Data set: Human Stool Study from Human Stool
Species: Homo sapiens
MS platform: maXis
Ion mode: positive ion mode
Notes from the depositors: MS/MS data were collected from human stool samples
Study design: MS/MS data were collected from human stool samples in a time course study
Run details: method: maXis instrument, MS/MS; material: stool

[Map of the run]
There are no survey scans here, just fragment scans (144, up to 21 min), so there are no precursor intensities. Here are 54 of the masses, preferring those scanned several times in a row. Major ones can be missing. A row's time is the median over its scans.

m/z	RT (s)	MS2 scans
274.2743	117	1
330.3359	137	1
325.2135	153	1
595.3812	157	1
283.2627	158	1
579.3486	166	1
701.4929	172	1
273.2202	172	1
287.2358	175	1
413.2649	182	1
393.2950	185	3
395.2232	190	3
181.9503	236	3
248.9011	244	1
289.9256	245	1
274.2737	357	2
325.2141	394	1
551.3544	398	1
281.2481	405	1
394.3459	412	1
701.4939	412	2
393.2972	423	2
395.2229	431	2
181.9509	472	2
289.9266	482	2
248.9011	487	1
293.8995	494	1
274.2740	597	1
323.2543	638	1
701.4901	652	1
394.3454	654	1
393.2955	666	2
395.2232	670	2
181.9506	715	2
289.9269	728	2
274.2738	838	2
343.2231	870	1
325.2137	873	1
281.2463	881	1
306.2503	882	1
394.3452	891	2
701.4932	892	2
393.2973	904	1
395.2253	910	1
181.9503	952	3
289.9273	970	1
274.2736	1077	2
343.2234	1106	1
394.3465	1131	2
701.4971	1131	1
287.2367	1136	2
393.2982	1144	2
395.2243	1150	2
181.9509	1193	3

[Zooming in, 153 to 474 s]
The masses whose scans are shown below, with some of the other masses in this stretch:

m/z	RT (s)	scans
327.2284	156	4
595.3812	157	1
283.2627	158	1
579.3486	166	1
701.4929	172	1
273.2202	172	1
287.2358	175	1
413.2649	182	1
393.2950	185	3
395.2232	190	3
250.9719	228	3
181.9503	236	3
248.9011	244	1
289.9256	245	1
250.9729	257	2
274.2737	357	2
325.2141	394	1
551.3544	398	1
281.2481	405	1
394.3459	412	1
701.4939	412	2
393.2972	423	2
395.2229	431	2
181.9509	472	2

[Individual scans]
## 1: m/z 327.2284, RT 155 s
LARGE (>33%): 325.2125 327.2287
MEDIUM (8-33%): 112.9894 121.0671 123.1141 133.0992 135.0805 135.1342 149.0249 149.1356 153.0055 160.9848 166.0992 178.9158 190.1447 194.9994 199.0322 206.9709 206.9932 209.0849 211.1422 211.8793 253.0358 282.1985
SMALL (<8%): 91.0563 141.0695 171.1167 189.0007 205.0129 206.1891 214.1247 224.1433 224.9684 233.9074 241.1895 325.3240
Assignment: Tentative composition C20H32NaO2+. Another ion of the same compound would help confirm this.

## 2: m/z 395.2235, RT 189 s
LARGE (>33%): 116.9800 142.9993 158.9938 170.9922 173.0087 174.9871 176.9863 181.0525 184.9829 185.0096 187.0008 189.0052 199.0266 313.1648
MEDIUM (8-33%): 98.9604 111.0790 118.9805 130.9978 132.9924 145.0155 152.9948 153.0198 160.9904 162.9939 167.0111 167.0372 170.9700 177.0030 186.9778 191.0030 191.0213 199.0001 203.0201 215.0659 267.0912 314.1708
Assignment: Likely metal adduct ion. This scan alone may not settle the call. Confidence 0.63.

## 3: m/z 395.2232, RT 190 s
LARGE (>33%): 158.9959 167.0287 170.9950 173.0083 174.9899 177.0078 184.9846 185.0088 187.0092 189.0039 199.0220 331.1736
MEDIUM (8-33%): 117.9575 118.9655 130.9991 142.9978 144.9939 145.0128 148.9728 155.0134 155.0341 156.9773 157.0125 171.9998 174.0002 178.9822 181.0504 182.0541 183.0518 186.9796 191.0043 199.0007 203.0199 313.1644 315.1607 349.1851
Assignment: Likely metal adduct ion. This scan alone may not settle the call. Confidence 0.67.

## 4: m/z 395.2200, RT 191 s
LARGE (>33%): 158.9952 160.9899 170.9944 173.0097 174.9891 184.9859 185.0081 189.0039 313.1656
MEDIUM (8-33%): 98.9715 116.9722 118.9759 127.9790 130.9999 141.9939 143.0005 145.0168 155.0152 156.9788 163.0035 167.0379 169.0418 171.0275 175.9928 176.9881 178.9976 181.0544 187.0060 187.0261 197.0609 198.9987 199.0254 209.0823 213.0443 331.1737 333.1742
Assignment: Likely metal adduct ion. Confidence 0.71.

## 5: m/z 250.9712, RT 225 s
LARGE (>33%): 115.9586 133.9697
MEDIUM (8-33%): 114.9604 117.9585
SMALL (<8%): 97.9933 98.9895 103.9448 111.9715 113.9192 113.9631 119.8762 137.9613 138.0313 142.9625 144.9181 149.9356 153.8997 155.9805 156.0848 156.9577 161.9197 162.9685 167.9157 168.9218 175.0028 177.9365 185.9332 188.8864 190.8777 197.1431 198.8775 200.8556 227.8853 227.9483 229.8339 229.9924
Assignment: Formula candidates: C7H8ClN2O2S2+ 0.23.

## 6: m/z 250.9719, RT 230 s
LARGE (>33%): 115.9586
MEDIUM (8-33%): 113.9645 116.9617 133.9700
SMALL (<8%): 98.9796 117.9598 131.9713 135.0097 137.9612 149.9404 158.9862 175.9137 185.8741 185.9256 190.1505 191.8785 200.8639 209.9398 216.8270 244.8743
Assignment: Formula candidates: C7H8ClN2O2S2+ 0.18.

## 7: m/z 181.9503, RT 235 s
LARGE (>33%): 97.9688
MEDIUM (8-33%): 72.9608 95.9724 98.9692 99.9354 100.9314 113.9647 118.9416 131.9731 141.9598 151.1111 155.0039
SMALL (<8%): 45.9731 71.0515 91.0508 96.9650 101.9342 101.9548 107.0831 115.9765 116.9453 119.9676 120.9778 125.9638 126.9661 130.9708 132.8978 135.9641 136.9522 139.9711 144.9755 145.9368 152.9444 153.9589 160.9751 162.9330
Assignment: Likely inorganic or metal-containing ion. This scan alone may not settle the call. Confidence 0.78.

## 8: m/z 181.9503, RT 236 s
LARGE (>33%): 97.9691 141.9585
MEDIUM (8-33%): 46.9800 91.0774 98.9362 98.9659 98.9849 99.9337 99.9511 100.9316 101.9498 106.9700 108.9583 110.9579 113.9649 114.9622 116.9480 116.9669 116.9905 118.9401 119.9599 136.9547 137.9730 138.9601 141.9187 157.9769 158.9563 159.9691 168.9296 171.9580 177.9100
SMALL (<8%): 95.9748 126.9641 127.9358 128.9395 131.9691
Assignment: Likely inorganic or metal-containing ion. This scan alone may not settle the call. Confidence 0.78.

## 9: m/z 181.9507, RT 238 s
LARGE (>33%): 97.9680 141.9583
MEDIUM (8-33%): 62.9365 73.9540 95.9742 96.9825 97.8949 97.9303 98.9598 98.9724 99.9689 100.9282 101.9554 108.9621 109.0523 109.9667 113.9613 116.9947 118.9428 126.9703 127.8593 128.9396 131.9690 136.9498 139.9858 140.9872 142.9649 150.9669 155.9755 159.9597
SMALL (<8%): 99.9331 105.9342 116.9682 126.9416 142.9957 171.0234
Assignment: Likely inorganic or metal-containing ion. This scan alone may not settle the call. Confidence 0.78.

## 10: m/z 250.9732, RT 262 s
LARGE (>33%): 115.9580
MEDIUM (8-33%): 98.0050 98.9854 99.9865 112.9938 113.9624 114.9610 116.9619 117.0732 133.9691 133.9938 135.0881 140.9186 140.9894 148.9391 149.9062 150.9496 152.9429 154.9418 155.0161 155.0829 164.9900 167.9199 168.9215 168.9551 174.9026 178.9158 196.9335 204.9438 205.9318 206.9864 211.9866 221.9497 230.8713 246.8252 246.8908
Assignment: Formula candidates: C7H4N2NaO5S+ 0.13.

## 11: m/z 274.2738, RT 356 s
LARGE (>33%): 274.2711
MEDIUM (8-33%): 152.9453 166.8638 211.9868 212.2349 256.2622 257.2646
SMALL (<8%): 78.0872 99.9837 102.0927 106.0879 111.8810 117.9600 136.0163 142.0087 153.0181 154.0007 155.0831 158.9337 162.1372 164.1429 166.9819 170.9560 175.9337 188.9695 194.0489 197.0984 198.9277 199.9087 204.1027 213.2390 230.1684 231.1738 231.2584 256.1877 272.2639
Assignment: Neutral losses: H2O to 256.2622. Peaks explained: 256.2622 C16H34NO+, 212.2349 C14H30N+, 106.0879 C4H12NO2+, 102.0927 C5H12NO+. Tentative composition C16H36NO2+.

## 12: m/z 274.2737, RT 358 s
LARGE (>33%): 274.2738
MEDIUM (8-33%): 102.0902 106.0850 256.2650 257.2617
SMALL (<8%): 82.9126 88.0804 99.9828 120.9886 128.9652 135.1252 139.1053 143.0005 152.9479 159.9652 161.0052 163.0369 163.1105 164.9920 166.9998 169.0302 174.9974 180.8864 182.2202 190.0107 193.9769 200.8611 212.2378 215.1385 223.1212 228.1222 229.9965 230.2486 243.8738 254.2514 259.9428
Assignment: Neutral losses: H2O to 256.2650. Peaks explained: 256.2650 C16H34NO+, 230.2486 C14H32NO+, 212.2378 C14H30N+, 106.0850 C4H12NO2+, 102.0902 C5H12NO+. Tentative composition C16H36NO2+.

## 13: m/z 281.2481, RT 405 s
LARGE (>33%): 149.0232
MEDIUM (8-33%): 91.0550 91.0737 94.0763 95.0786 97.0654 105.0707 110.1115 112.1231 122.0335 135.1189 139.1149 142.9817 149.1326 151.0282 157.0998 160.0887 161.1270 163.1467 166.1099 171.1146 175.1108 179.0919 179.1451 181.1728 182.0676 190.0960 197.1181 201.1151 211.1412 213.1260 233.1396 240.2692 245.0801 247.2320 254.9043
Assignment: Tentative composition C18H33O2+. Much of the strong signal is not assigned to this ion.

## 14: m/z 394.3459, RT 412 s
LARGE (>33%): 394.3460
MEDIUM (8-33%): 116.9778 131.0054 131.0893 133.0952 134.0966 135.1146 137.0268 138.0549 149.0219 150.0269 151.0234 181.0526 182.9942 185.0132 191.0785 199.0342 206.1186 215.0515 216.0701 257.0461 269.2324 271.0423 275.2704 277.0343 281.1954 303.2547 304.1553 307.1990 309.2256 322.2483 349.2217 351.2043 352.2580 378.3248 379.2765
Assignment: Tentative composition C28H44N+. This scan alone may not settle the call. Much of the strong signal is not assigned to this ion.

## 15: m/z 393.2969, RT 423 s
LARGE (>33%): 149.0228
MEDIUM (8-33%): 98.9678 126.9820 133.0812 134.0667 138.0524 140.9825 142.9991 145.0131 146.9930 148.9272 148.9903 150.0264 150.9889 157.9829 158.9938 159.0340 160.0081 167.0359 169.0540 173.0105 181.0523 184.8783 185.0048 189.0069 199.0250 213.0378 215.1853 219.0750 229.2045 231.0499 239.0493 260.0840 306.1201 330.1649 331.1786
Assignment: Tentative composition C22H42NaO4+. This scan alone may not settle the call. Much of the strong signal is not assigned to this ion.

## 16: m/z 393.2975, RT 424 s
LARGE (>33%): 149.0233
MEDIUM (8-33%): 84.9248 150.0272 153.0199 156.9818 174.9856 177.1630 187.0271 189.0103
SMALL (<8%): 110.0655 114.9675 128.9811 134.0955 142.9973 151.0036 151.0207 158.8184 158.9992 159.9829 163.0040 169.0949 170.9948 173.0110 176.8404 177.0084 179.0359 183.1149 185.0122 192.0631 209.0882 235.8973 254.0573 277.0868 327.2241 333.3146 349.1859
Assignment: Tentative composition C22H42NaO4+. This scan alone may not settle the call.

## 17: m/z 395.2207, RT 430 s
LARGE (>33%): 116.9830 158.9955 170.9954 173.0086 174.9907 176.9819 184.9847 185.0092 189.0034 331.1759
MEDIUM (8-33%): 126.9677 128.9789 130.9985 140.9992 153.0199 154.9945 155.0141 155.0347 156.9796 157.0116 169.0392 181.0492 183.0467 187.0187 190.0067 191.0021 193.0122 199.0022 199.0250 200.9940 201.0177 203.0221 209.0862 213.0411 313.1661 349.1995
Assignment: Likely metal adduct ion. This scan alone may not settle the call. Confidence 0.60.

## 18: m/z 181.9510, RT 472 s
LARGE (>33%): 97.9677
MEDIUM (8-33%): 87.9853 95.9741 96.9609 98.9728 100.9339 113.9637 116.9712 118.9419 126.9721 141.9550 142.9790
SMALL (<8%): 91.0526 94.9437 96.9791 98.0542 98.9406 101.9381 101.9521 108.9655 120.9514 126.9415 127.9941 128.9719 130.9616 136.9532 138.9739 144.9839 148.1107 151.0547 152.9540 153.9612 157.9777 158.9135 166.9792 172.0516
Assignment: Likely inorganic or metal-containing ion. This scan alone may not settle the call. Confidence 0.78.

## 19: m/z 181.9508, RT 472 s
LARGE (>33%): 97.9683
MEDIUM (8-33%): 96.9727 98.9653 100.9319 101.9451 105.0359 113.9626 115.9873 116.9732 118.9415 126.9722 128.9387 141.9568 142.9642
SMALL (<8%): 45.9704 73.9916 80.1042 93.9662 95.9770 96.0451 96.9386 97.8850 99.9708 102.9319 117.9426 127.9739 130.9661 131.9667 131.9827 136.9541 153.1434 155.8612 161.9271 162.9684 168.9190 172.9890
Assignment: Likely inorganic or metal-containing ion. Confidence 0.80.

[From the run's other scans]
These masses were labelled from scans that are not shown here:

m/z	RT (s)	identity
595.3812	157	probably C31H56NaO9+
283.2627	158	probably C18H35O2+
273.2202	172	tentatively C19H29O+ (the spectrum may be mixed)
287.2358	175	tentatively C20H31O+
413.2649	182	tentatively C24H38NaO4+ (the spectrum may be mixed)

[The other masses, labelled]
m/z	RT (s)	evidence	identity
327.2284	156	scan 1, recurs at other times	tentatively C20H32NaO2+ (perhaps background, or a peak's tail)
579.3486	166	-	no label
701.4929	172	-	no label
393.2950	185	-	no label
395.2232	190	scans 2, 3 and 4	probably a metal adduct ion
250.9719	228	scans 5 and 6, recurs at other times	no label (perhaps background, or a peak's tail)
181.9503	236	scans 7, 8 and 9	probably an inorganic or metal-containing ion
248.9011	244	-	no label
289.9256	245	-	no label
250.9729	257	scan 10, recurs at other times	no label (perhaps background, or a peak's tail)
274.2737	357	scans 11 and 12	tentatively C16H36NO2+
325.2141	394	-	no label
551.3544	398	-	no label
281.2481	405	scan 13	tentatively C18H33O2+ (the spectrum may be mixed)
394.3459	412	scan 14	tentatively C28H44N+ (the spectrum may be mixed)
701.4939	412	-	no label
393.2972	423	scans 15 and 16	tentatively C22H42NaO4+ (the spectrum may be mixed)
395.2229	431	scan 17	probably a metal adduct ion
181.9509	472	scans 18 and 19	probably an inorganic or metal-containing ion